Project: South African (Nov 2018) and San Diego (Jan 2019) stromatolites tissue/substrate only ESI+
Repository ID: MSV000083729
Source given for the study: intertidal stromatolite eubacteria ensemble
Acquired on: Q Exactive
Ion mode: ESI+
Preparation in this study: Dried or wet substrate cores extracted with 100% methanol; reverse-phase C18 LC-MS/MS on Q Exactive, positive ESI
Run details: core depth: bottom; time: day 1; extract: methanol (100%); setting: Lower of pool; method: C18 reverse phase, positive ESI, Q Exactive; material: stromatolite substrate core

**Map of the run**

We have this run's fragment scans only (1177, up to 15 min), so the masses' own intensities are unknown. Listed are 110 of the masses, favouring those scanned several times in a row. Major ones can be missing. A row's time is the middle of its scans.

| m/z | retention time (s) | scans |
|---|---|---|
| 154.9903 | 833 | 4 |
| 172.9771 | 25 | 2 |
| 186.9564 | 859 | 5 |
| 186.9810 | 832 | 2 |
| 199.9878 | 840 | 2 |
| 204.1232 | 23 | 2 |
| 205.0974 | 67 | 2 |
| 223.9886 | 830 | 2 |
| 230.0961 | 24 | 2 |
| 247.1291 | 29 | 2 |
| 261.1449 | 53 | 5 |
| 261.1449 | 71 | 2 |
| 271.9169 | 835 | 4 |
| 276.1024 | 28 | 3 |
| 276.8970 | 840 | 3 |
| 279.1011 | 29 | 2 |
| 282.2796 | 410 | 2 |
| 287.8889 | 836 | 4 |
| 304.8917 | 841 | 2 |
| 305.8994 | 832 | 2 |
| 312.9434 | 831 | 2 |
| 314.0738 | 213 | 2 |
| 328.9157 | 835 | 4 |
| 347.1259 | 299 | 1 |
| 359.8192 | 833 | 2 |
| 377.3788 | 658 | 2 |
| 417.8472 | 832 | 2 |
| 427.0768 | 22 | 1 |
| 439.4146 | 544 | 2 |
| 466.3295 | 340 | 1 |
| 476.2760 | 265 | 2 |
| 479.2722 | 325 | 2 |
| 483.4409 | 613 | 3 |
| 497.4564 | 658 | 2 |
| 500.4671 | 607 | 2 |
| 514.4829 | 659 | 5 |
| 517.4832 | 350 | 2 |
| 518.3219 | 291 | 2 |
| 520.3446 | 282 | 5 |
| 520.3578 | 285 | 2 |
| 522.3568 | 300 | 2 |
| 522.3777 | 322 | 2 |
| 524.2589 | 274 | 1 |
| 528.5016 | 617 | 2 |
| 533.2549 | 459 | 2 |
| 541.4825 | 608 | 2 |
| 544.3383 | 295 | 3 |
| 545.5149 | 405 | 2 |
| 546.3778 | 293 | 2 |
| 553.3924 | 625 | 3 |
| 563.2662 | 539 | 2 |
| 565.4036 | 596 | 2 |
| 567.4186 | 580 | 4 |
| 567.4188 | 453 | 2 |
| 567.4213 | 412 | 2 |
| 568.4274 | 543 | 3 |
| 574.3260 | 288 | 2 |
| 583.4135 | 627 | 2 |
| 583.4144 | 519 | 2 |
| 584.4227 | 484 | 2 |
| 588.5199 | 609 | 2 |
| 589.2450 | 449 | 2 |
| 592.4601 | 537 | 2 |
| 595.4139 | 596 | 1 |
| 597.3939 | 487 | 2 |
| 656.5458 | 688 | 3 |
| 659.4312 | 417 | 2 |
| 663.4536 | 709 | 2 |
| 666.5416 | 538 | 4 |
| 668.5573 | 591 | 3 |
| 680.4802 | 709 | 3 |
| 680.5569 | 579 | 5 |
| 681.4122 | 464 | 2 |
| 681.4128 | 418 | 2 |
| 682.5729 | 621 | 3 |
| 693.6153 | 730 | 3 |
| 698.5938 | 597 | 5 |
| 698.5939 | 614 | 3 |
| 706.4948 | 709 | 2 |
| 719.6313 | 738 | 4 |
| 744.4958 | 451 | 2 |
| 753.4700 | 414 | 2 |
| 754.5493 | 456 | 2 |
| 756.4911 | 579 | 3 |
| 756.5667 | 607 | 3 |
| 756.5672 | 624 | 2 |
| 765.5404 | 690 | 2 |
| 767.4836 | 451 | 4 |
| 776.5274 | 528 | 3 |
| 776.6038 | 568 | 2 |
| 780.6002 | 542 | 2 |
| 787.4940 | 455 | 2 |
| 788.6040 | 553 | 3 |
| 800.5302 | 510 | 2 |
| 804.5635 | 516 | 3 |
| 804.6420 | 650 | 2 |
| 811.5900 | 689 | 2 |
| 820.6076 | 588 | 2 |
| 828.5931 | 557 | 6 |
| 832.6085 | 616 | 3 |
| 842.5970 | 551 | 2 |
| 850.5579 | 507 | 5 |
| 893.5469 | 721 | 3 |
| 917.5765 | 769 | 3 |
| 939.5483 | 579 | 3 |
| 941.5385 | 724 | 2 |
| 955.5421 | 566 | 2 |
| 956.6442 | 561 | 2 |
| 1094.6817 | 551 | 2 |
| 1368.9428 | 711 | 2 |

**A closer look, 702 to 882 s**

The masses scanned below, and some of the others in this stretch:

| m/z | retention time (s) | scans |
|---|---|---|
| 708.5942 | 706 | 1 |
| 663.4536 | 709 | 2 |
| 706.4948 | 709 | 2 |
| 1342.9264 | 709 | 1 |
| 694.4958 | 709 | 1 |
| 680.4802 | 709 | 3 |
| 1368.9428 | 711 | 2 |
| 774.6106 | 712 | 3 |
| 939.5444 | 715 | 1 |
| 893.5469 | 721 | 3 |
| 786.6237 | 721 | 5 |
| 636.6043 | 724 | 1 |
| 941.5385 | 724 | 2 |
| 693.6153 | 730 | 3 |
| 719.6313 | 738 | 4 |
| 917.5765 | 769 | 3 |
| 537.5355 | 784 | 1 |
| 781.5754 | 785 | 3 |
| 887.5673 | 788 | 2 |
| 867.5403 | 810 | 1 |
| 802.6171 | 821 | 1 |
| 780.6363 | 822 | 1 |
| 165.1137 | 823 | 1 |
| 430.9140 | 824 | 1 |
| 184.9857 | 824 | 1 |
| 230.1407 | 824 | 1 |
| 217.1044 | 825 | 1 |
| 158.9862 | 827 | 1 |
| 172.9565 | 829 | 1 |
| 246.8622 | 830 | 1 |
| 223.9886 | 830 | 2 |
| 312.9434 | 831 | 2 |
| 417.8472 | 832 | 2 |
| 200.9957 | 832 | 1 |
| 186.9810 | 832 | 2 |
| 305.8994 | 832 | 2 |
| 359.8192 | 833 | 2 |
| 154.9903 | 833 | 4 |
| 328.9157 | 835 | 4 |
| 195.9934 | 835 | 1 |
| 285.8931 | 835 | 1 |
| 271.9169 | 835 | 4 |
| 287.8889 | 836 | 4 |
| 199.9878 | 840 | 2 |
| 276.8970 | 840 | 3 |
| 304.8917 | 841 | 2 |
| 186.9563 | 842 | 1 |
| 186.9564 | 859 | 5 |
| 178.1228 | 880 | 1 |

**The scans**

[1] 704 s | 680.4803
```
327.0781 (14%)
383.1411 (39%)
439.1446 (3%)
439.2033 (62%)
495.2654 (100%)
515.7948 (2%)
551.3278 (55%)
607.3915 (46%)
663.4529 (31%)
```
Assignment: Mass differences fit NH3 to 663.4529. [M+NH4]+ of C42H63O4P, probably Tris(2,4-di-tert-butylphenyl)phosphate, CC(C)(C)c1ccc(OP(=O)(Oc2ccc(C(C)(C)C)cc2C(C)(C)C)Oc2ccc(C(C)(C)C)cc2C(C)(C)C)c(C(C)(C)C)c1. Class: Organic phosphoric acids and derivatives.
Chance of each structure for C42H63O4P [M+NH4]+: 84% Tris(2,4-di-tert-butylphenyl)phosphate, CC(C)(C)c1ccc(OP(=O)(Oc2ccc(C(C)(C)C)cc2C(C)(C)C)Oc2ccc(C(C)(C)C)cc2C(C)(C)C)c(C(C)(C)C)c1 | 16% something else

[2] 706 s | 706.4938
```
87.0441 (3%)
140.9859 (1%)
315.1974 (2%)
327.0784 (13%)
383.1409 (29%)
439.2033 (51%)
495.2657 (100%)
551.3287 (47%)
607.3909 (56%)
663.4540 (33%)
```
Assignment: Candidate ion formulas, none certain: C37H74NO7P2+, score 0.48.

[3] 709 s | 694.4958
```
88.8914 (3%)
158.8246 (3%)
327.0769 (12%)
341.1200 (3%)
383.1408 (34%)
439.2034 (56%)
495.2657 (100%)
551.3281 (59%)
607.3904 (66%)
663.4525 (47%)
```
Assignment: Mass differences fit CH5N to 663.4525. Candidate ion formulas, none certain: C43H69NO4P+, score 0.11.

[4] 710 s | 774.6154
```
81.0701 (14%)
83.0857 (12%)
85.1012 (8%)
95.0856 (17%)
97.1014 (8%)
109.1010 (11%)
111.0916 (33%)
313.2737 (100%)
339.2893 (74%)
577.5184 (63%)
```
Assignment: By mass alone: 111.0916 C6H11N2+, 109.1010 C8H13+, 95.0856 C7H11+, 83.0857 C6H11+, 81.0701 C6H9+.

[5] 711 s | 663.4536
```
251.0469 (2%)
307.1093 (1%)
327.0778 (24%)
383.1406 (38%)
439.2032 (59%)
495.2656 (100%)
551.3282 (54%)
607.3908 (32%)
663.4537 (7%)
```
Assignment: Comes out with scan 1, and the two masses fit one molecule, C42H63O4P, as [M+NH4]+ there and [M+H]+ here. Assigned product ions: 551.3282 C34H48O4P+, 495.2656 C30H40O4P+, 439.2032 C26H32O4P+, 383.1406 C22H24O4P+. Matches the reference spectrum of Tris(2,4-di-tert-butylphenyl)phosphate. Formula C42H63O4P, ion [M+H]+, structure c1cc(C(C)(C)C)cc(C(C)(C)C)c1OP(=O)(Oc1ccc(C(C)(C)C)cc1C(C)(C)C)Oc1ccc(C(C)(C)C)cc1C(C)(C)C. Compound class: Organic acids and derivatives / Organic phosphoric acids and derivatives.

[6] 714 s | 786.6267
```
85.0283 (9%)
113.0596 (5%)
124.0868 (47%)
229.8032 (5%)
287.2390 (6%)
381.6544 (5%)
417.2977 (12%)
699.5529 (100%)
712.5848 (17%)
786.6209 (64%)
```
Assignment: By mass alone: 124.0868 C6H10N3+, 85.0283 C4H5O2+.

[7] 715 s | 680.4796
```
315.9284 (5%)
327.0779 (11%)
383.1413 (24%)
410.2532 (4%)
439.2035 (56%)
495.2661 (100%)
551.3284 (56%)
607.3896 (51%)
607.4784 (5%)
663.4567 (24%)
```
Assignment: [M+NH4]+ of C42H63O4P, probably Tris(2,4-di-tert-butylphenyl)phosphate, CC(C)(C)c1ccc(OP(=O)(Oc2ccc(C(C)(C)C)cc2C(C)(C)C)Oc2ccc(C(C)(C)C)cc2C(C)(C)C)c(C(C)(C)C)c1. Class: Organic phosphoric acids and derivatives.
Chance of each structure for C42H63O4P [M+NH4]+: 83% Tris(2,4-di-tert-butylphenyl)phosphate, CC(C)(C)c1ccc(OP(=O)(Oc2ccc(C(C)(C)C)cc2C(C)(C)C)Oc2ccc(C(C)(C)C)cc2C(C)(C)C)c(C(C)(C)C)c1 | 17% something else

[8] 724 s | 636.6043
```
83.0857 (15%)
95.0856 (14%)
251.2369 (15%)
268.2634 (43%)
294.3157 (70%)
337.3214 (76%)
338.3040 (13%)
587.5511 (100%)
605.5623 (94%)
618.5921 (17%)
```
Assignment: Mass differences fit H2O to 618.5921, CH5N to 605.5623. By mass alone: 95.0856 C7H11+, 83.0857 C6H11+. Candidate ion formulas, none certain: C39H78N3O3+, score 0.88. If right, neutral C39H77N3O3, [M+H]+.

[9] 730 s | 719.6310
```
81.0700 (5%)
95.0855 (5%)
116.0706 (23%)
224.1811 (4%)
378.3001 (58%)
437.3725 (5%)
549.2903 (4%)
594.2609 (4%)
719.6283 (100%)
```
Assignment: By mass alone: 116.0706 C5H10NO2+, 95.0855 C7H11+, 81.0700 C6H9+. Candidate ion formulas, none certain: C44H83N2O5+, score 0.49.

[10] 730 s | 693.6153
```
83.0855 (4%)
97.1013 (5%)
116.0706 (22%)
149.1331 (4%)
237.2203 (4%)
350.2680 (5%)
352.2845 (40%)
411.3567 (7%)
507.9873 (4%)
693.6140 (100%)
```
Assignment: By mass alone: 149.1331 C11H17+, 116.0706 C5H10NO2+, 97.1013 C7H13+, 83.0855 C6H11+. Candidate ion formulas, none certain: C42H81N2O5+, score 0.36.

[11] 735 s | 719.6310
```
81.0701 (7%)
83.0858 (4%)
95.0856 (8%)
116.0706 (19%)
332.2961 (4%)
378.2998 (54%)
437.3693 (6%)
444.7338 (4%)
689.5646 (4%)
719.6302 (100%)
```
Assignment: Ion formula probably C44H83N2O5+.

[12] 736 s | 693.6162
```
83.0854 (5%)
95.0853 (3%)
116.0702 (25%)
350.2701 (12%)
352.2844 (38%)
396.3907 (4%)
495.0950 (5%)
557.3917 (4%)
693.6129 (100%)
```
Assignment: By mass alone: 116.0702 C5H10NO2+, 95.0853 C7H11+, 83.0854 C6H11+. Candidate ion formulas, none certain: C42H81N2O5+, score 0.24.

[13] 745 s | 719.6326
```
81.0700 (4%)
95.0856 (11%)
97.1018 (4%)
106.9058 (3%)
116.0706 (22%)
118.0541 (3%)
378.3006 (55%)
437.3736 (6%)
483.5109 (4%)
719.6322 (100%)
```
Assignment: Ion formula probably C44H83N2O5+.

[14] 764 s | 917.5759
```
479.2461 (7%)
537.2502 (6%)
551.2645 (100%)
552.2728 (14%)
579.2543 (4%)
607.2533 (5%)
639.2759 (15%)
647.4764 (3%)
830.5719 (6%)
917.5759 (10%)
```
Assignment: Ion formula probably C56H77N4O7+.
Chance of each structure for C56H76N4O7 [M+H]+: 17% C=Cc1c(C)c2cc3nc(c4c5nc(cc6[nH]c(cc1[nH]2)c(C)c6CC)C(C)=C5C(=O)OC4(OC)C(=O)OC)C(CCC(=O)OCC=C(C)CCCC(C)CCCC(C)CCCC(C)C)C3C | 6% C=Cc1c2[nH]c(c1C)C=C1N=C(C(=C(O)C(=O)OC)C3=NC(=CC4=NC(=C2)C(C)=C4CC)C(C)=C3C(=O)OC)C(CCC(=O)OCC=C(C)CCCC(C)CCCC(C)CCCC(C)C)C1C | 77% something else

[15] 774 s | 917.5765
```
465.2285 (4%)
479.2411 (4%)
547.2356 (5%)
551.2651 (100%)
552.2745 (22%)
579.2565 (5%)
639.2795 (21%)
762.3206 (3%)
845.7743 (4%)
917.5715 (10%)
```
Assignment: Assigned ions: 552.2745 C35H38NO5+, 551.2651 C33H35N4O4+. Ion formula probably C56H77N4O7+.
Chance of each structure for C56H76N4O7 [M+H]+: 17% C=Cc1c(C)c2cc3nc(c4c5nc(cc6[nH]c(cc1[nH]2)c(C)c6CC)C(C)=C5C(=O)OC4(OC)C(=O)OC)C(CCC(=O)OCC=C(C)CCCC(C)CCCC(C)CCCC(C)C)C3C | 6% C=Cc1c2[nH]c(c1C)C=C1N=C(C(=C(O)C(=O)OC)C3=NC(=CC4=NC(=C2)C(C)=C4CC)C(C)=C3C(=O)OC)C(CCC(=O)OCC=C(C)CCCC(C)CCCC(C)CCCC(C)C)C1C | 77% something else

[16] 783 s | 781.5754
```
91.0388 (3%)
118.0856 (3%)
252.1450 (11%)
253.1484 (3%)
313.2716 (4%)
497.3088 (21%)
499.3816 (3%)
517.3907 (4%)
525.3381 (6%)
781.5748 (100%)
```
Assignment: By mass alone: 118.0856 C5H12NO2+, 91.0388 C3H7O3+.

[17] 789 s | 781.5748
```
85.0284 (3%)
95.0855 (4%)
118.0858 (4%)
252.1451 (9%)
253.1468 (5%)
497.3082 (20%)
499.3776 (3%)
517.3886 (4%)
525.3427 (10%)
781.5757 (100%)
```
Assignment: By mass alone: 118.0858 C5H12NO2+, 95.0855 C7H11+, 85.0284 C4H5O2+.

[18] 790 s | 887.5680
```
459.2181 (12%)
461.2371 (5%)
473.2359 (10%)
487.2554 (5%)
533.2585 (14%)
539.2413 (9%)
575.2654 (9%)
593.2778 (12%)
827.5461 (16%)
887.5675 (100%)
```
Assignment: Mass differences fit C2H4O2 to 827.5461. Ion formula probably C55H75N4O6+. Class: Tetrapyrroles and derivatives.

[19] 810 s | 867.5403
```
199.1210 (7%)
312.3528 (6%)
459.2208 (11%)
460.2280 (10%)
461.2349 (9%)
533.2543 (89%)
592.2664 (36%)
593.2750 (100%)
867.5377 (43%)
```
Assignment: Ion formula probably C55H71N4O5+.

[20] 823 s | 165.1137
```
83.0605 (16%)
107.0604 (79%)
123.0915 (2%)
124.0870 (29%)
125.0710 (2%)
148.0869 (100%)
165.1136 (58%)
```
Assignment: Fragments: 148.0869 C8H10N3+, 124.0870 C6H10N3+, 107.0604 C6H7N2+, 83.0605 C4H7N2+. The ion is C8H13N4+.

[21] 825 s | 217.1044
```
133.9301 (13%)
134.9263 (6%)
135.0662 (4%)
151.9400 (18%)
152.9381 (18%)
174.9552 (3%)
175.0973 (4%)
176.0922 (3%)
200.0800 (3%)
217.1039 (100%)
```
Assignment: Likely inorganic or metal-containing ion. This scan alone may not settle the call.

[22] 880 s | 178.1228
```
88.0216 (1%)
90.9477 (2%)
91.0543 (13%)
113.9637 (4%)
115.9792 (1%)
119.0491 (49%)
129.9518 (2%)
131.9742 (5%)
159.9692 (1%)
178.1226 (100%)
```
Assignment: The ion is C11H16NO+.
Chance of each structure for C11H16NO [M]+: 12% [(E)-2-(4-hydroxyphenyl)ethenyl]-trimethylazanium, C[N+](C)(C)C=Cc1ccc(O)cc1 | 10% trimethyl(phenacyl)azanium, C[N+](C)(C)CC(=O)c1ccccc1 | 6% trimethyl-(4-methylbenzoyl)azanium, Cc1ccc(C(=O)[N+](C)(C)C)cc1 | 5% (2-formylphenyl)methyl-trimethylazanium, C[N+](C)(C)Cc1ccccc1C=O | 67% something else

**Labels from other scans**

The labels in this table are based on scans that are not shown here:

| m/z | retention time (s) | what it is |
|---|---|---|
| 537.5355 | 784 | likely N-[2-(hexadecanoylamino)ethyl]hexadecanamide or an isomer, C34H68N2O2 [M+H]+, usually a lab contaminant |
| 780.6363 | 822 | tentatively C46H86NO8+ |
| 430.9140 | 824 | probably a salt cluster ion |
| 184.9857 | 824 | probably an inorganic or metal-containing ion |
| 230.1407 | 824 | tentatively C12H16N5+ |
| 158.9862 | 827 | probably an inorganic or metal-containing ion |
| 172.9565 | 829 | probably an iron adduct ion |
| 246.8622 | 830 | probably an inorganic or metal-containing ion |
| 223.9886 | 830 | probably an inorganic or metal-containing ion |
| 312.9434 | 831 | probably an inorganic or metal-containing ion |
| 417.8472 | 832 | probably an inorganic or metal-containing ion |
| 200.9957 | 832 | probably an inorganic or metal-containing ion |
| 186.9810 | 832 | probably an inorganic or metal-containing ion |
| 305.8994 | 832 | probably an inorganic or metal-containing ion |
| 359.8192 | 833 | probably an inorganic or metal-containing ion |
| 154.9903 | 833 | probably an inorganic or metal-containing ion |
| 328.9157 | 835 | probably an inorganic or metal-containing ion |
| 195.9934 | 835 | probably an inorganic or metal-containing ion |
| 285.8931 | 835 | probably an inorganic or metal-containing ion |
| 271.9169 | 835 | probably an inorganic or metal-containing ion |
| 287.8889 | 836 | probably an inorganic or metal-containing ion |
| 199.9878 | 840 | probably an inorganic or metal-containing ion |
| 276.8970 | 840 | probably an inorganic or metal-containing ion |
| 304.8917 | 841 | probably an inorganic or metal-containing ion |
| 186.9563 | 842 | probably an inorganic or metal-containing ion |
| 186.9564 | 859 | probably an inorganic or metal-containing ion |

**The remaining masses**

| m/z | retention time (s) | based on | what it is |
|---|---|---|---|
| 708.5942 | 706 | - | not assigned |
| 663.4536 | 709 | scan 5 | putatively Tris(2,4-di-tert-butylphenyl)phosphate, C42H63O4P [M+H]+, usually a lab contaminant |
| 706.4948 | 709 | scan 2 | not assigned |
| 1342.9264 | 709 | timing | probably [2M+NH4]+ of the molecule that gives 663.4536 (putatively Tris(2,4-di-tert-butylphenyl)phosphate), usually a lab contaminant |
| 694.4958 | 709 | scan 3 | not assigned |
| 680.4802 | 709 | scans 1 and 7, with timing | probably [M+NH4]+ of the molecule that gives 663.4536 (putatively Tris(2,4-di-tert-butylphenyl)phosphate), usually a lab contaminant |
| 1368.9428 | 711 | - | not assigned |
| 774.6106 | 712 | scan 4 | not assigned |
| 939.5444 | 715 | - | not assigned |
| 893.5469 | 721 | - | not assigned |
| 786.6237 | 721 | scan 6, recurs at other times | not assigned (perhaps background, or a peak's tail) |
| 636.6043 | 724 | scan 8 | not assigned |
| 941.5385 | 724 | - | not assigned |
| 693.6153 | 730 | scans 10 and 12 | not assigned |
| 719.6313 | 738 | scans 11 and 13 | tentatively C44H83N2O5+ |
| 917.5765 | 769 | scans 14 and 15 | tentatively C56H77N4O7+ |
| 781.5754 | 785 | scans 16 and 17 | not assigned |
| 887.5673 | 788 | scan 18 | tentatively C55H75N4O6+ |
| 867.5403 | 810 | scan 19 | tentatively C55H71N4O5+ |
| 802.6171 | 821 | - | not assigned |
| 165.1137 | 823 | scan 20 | C8H13N4+ |
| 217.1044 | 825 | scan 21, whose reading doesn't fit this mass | not assigned |
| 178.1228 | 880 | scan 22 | C11H16NO+ |

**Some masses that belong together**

- At 709 s, 3 masses probably come from one molecule, putatively Tris(2,4-di-tert-butylphenyl)phosphate (C42H63O4P), usually a lab contaminant: 663.4536 [M+H]+, 680.4802 [M+NH4]+ and 1342.9264 [2M+NH4]+.